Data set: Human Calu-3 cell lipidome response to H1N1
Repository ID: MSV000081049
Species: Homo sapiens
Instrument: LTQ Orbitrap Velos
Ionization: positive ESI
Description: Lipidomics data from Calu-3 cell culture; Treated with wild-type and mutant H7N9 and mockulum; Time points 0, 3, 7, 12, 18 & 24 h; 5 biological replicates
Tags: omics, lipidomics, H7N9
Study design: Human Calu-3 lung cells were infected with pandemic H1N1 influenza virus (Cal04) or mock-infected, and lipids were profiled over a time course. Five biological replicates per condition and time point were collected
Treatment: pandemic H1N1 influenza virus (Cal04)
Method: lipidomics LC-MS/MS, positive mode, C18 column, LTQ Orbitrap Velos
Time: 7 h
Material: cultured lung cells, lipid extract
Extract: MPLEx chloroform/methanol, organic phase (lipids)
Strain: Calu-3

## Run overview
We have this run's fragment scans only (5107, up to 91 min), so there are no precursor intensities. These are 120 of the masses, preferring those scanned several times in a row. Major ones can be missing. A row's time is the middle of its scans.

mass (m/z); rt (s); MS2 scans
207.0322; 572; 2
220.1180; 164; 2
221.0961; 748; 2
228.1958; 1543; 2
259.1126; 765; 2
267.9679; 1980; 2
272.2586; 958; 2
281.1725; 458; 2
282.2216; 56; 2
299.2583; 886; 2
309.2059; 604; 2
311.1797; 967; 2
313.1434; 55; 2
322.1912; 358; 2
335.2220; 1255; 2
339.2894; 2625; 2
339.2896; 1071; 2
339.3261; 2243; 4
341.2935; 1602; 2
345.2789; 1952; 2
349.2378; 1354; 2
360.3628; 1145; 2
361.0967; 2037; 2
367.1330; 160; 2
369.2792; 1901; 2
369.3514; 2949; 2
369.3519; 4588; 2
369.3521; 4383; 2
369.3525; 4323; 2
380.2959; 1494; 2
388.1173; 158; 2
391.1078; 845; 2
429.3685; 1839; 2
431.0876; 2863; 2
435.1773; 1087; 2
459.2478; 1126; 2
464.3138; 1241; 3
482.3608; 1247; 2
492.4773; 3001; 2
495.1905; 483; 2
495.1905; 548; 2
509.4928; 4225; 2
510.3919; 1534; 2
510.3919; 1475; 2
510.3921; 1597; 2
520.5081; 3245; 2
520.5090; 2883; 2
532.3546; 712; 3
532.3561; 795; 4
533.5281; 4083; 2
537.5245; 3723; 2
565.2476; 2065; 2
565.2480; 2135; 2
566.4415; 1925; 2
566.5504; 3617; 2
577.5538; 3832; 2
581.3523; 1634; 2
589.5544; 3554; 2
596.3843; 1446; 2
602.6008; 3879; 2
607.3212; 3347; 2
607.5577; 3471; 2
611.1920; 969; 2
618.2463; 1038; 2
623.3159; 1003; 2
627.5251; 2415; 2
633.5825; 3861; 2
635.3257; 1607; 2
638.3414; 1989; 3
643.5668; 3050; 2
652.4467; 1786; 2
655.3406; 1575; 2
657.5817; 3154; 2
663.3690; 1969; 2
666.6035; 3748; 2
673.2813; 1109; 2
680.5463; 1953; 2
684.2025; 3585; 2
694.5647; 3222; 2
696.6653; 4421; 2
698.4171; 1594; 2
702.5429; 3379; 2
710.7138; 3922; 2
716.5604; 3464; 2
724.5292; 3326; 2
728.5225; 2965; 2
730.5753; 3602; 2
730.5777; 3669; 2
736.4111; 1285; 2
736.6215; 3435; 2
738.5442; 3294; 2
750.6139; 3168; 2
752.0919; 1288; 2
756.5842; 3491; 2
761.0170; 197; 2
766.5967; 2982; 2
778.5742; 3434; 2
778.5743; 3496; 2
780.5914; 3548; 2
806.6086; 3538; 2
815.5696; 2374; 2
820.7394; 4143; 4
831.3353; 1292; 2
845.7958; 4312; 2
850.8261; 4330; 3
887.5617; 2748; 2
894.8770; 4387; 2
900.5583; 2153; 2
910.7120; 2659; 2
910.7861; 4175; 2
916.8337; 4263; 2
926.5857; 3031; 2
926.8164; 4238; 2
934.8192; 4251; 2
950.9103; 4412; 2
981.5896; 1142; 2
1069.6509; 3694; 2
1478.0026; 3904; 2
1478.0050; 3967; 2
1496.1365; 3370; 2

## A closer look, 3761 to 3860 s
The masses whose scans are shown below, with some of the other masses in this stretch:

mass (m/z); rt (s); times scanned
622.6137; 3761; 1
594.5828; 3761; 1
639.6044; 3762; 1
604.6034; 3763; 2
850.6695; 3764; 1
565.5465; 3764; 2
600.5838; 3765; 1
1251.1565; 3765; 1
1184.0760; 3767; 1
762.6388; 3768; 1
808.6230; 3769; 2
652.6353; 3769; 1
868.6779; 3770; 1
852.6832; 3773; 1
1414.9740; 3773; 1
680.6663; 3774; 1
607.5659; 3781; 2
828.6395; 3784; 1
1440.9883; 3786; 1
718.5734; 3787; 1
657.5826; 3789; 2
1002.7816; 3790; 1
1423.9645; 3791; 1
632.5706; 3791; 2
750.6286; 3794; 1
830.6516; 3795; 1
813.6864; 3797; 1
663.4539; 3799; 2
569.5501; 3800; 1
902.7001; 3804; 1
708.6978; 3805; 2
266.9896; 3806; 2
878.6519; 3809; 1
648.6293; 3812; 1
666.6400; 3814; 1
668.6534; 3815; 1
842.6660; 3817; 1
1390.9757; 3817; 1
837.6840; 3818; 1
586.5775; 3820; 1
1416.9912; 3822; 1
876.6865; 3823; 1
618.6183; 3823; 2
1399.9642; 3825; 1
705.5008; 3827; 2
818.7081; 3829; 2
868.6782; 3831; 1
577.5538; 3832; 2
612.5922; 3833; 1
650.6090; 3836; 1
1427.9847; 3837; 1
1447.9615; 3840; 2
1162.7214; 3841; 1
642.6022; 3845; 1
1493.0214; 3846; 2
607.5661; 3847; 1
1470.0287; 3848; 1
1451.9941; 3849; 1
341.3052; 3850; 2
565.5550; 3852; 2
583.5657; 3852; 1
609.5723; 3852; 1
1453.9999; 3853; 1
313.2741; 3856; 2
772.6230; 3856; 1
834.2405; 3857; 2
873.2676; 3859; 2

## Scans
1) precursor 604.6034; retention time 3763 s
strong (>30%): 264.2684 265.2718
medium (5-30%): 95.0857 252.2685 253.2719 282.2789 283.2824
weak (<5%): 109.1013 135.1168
The ion is C40H78NO2+.
Annotated peaks: 95.0857: C7H11+; 252.2685: C17H34N+; 264.2684: C18H34N+; 282.2789: C18H36NO+

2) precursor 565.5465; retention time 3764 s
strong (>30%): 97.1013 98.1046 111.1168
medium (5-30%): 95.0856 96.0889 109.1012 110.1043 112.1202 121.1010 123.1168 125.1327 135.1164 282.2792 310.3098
Fragments with one fitting formula: 135.1164 C10H15+, 125.1327 C9H17+, 123.1168 C9H15+, 121.1010 C9H13+, 111.1168 C8H15+, 109.1012 C8H13+, 97.1013 C7H13+, 95.0856 C7H11+.

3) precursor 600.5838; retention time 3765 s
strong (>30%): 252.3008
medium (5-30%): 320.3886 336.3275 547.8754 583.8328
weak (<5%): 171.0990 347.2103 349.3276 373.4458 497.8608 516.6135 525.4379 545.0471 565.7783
Best ion formula, uncertain: C37H76NO4+. What was isolated is the M+2 isotope of that ion.

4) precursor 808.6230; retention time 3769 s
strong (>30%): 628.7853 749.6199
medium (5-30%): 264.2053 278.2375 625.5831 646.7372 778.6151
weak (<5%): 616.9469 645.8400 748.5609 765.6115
Best ion formula, uncertain: C47H87NO7P+. Likely class: Glycerophospholipids. This scan alone may not settle the call.
Annotated peaks: 749.6199: C46H86O5P+ (CHNO2 lost)

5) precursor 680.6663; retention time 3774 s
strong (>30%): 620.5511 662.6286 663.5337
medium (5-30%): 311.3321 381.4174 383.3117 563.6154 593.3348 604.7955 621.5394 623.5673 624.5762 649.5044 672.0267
Likely inorganic or metal-containing ion.

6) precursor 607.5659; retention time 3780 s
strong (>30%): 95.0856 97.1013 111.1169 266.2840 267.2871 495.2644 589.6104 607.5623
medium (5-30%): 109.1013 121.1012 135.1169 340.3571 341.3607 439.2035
Best ion formula, uncertain: C39H75O4+.

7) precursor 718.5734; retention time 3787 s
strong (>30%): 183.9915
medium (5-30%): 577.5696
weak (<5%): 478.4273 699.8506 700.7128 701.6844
Tentatively the lipid PC O-32:1 (C40H80NO7P, [M+H]+).
Annotated peaks: 183.9915: C7H5O4P+•; 478.4273: C30H56NO3+

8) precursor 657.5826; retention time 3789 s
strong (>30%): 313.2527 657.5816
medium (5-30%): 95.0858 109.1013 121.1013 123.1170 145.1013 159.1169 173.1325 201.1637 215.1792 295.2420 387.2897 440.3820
The ion is C43H77O4+.
Annotated peaks: 95.0858: C7H11+; 109.1013: C8H13+; 121.1013: C9H13+; 123.1170: C9H15+; 145.1013: C11H13+; 159.1169: C12H15+; 173.1325: C13H17+; 201.1637: C15H21+; 215.1792: C16H23+; 295.2420: C22H31+; 313.2527: C22H33O+; 387.2897: C25H39O3+; 657.5816: C43H77O4+ (precursor)

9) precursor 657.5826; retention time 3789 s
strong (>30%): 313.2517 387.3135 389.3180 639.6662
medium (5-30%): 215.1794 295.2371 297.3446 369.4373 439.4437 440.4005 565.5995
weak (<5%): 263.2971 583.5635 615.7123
The ion is C43H77O4+. This scan alone may not settle the call. Much of the strong signal is not assigned to this ion.

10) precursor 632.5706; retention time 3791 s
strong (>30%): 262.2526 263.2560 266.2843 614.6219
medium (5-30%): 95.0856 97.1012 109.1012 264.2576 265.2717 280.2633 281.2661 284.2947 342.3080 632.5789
Fragments with one fitting formula: 109.1012 C8H13+, 97.1012 C7H13+, 95.0856 C7H11+.

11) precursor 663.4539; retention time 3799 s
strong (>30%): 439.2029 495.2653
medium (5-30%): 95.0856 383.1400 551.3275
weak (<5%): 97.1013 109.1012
C42H63O4P, seen as [M+H]+. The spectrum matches Tris(2,4-di-tert-butylphenyl)phosphate, CC(C)(C)c1ccc(OP(=O)(Oc2ccc(C(C)(C)C)cc2C(C)(C)C)Oc2ccc(C(C)(C)C)cc2C(C)(C)C)c(C(C)(C)C)c1 (MSI level 2). Compound class: Organic acids and derivatives > Organic phosphoric acids and derivatives.
Annotated peaks: 383.1400: C22H24O4P+; 439.2029: C26H32O4P+; 495.2653: C30H40O4P+; 551.3275: C34H48O4P+

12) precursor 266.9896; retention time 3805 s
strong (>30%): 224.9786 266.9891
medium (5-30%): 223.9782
Likely inorganic or metal-containing ion.

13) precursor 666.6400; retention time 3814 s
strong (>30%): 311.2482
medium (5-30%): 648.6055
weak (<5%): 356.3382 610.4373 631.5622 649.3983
Best ion formula, uncertain: C42H84NO4+. This scan alone may not settle the call.

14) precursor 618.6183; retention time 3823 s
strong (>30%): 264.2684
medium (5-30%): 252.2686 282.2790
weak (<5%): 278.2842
ceramide; Cer 18:1;O2/23:0; C41H81NO3; [M+H-H2O]+.
Annotated peaks: 252.2686: C17H34N+; 264.2684: C18H34N+; 282.2790: C18H36NO+

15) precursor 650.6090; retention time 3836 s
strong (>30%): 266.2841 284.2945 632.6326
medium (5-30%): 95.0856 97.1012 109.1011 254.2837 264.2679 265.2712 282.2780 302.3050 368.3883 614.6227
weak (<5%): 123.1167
Fragments with one fitting formula: 109.1011 C8H13+, 97.1012 C7H13+, 95.0856 C7H11+.

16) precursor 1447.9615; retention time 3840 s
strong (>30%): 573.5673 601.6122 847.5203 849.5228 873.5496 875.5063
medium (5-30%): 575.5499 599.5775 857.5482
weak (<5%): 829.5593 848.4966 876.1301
Best ion formula, uncertain: C79H142NaO17P2+. This ion alone may not settle the call. Much of the strong signal is not assigned to this ion.

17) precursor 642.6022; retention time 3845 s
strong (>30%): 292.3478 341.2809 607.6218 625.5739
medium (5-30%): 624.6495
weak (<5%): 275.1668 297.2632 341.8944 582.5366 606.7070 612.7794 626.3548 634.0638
Best ion formula, uncertain: C39H80NO5+.

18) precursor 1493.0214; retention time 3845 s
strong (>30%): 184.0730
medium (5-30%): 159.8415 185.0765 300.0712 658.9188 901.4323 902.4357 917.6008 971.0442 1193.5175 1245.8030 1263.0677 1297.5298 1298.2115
Best ion formula, uncertain: C83H148NO17P2+. Likely class: Glycerophospholipids.
Annotated peaks: 184.0730: C5H15NO4P+

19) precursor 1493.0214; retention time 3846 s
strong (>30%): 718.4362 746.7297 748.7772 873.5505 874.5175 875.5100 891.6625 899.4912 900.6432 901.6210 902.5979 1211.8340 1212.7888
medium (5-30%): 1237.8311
Best ion formula, uncertain: C83H148NO17P2+. Much of the strong signal is not assigned to this ion.

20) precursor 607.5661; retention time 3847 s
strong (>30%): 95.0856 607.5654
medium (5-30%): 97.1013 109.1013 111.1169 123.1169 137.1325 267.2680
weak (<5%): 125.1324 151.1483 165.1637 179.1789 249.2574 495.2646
The ion is C39H75O4+. Likely class: Glycerolipids.
Annotated peaks: 95.0856: C7H11+; 97.1013: C7H13+; 109.1013: C8H13+; 111.1169: C8H15+; 123.1169: C9H15+; 125.1324: C9H17+; 137.1325: C10H17+; 151.1483: C11H19+; 165.1637: C12H21+; 179.1789: C13H23+; 249.2574: C18H33+; 267.2680: C18H35O+; 607.5654: C39H75O4+ (precursor)

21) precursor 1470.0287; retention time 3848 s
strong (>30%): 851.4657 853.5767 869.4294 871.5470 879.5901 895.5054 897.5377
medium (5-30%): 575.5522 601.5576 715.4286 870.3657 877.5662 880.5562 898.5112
Best ion formula, uncertain: C81H148NO17P2+. What was isolated is the M+1 isotope of that ion.

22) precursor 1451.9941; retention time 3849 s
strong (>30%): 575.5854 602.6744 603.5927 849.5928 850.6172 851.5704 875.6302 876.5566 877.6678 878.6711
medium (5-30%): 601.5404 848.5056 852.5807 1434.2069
Best ion formula, uncertain: C81H145O17P2+. This ion alone may not settle the call. Much of the strong signal is not assigned to this ion.

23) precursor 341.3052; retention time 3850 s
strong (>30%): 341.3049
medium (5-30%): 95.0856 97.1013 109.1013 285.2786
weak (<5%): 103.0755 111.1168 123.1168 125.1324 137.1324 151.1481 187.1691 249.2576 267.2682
The ion is C21H41O3+. Likely class: Glycerolipids.
Annotated peaks: 95.0856: C7H11+; 97.1013: C7H13+; 103.0755: C5H11O2+; 109.1013: C8H13+; 111.1168: C8H15+; 123.1168: C9H15+; 125.1324: C9H17+; 137.1324: C10H17+; 151.1481: C11H19+; 187.1691: C11H23O2+; 249.2576: C18H33+ (C3H8O3 lost); 267.2682: C18H35O+ (C3H6O2 lost); 285.2786: C18H37O2+ (C3H4O lost); 341.3049: C21H41O3+ (precursor)

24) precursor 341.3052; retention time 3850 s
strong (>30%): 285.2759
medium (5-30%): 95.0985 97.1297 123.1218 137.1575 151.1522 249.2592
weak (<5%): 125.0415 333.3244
The ion is C21H41O3+. This scan alone may not settle the call.

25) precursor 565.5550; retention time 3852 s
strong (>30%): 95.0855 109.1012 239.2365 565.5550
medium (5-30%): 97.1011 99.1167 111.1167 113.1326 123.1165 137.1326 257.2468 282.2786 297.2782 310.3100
Formula candidates: C37H73O3+ 0.67. The first would be C37H72O3 as [M+H]+. Assuming C37H73O3+: assigned ions: 297.2782 C19H37O2+, 257.2468 C16H33O2+, 239.2365 C16H31O+, 137.1326 C10H17+, 123.1165 C9H15+, 113.1326 C8H17+, 111.1167 C8H15+, 109.1012 C8H13+, 99.1167 C7H15+, 97.1011 C7H13+, 95.0855 C7H11+.

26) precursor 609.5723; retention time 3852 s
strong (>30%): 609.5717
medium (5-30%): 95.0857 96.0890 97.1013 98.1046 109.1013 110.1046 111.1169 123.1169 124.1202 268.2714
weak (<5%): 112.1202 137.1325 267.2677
Best ion formula, uncertain: C39H75O4+. What was isolated is the M+2 isotope of that ion.

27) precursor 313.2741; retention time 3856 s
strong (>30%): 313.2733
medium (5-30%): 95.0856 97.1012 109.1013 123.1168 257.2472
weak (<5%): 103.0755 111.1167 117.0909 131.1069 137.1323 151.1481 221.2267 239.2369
The ion is C19H37O3+. Likely class: Glycerolipids.
Annotated peaks: 95.0856: C7H11+; 97.1012: C7H13+; 103.0755: C5H11O2+; 109.1013: C8H13+; 111.1167: C8H15+; 117.0909: C6H13O2+; 123.1168: C9H15+; 131.1069: C7H15O2+; 137.1323: C10H17+; 151.1481: C11H19+; 221.2267: C16H29+ (C3H8O3 lost); 239.2369: C16H31O+ (C3H6O2 lost); 257.2472: C16H33O2+ (C3H4O lost); 313.2733: C19H37O3+ (precursor)

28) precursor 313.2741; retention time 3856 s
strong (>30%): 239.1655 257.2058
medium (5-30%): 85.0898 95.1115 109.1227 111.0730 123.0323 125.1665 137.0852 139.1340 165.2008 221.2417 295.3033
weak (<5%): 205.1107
Best ion formula, uncertain: C19H37O3+. This scan alone may not settle the call.

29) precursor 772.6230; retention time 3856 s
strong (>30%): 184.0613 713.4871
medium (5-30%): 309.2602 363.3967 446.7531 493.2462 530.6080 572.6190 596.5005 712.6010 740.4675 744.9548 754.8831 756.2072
Tentatively the lipid PC O-36:2 (C44H86NO7P, [M+H]+). This scan alone may not settle the call.
Annotated peaks: 184.0613: C8H10NO4+; 363.3967: C26H51+; 596.5005: C32H71NO6P+; 712.6010: C42H83NO5P+ (C2H4O2 lost)

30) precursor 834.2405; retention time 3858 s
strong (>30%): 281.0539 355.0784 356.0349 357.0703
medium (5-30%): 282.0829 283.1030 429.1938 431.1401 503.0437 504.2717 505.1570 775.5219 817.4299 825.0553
Likely siloxane background ion. This scan alone may not settle the call.

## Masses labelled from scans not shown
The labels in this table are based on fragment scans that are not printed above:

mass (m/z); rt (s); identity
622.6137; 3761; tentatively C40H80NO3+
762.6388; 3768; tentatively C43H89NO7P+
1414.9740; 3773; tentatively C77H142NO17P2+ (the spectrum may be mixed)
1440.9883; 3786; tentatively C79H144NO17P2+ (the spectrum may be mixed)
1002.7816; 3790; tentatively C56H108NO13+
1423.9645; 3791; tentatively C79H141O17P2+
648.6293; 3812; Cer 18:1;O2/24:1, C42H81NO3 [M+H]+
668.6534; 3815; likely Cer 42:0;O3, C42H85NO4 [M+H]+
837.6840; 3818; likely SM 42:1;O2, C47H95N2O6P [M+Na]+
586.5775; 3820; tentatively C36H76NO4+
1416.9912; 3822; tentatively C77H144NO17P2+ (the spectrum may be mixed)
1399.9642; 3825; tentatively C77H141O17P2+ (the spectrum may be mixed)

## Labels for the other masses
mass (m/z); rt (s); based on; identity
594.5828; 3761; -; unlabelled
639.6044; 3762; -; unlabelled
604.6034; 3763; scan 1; C40H78NO2+
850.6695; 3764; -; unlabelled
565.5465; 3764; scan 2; unlabelled
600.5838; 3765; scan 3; perhaps an isotope peak of C37H76NO4+
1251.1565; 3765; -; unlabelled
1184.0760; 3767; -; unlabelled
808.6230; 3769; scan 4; tentatively C47H87NO7P+
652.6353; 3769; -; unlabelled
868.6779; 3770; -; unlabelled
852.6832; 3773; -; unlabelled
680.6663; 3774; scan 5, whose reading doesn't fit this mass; unlabelled
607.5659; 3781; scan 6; tentatively C39H75O4+
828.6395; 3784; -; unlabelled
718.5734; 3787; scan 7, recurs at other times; tentatively PC O-32:1, C40H80NO7P [M+H]+ (perhaps background, or a peak's tail)
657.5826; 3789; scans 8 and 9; C43H77O4+
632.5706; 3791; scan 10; unlabelled
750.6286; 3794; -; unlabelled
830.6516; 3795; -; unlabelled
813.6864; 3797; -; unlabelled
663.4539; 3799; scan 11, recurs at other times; putatively Tris(2,4-di-tert-butylphenyl)phosphate, C42H63O4P [M+H]+, usually a lab contaminant (perhaps background, or a peak's tail)
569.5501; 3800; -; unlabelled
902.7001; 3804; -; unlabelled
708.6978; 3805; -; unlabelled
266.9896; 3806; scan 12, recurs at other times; probably an inorganic or metal-containing ion (perhaps background, or a peak's tail)
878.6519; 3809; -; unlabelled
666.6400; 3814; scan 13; tentatively C42H84NO4+
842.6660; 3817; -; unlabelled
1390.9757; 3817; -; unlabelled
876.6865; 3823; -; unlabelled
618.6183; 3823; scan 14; Cer 18:1;O2/23:0, C41H81NO3 [M+H-H2O]+
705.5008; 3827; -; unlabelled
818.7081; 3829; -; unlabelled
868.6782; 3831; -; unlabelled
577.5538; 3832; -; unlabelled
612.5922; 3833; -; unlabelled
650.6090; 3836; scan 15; unlabelled
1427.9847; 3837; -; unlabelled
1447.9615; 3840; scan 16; tentatively C79H142NaO17P2+ (the spectrum may be mixed)
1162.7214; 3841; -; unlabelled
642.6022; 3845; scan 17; tentatively C39H80NO5+
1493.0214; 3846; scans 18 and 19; tentatively C83H148NO17P2+
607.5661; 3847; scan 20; C39H75O4+
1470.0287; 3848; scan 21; perhaps an isotope peak of C81H148NO17P2+
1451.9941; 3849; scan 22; tentatively C81H145O17P2+ (the spectrum may be mixed)
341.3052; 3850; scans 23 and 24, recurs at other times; C21H41O3+ (perhaps background, or a peak's tail)
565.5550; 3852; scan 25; unlabelled
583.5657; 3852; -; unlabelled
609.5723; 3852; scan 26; perhaps an isotope peak of C39H75O4+
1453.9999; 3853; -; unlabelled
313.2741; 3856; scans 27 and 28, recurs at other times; C19H37O3+ (perhaps background, or a peak's tail)
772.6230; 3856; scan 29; tentatively PC O-36:2, C44H86NO7P [M+H]+
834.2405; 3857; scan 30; probably a siloxane background ion
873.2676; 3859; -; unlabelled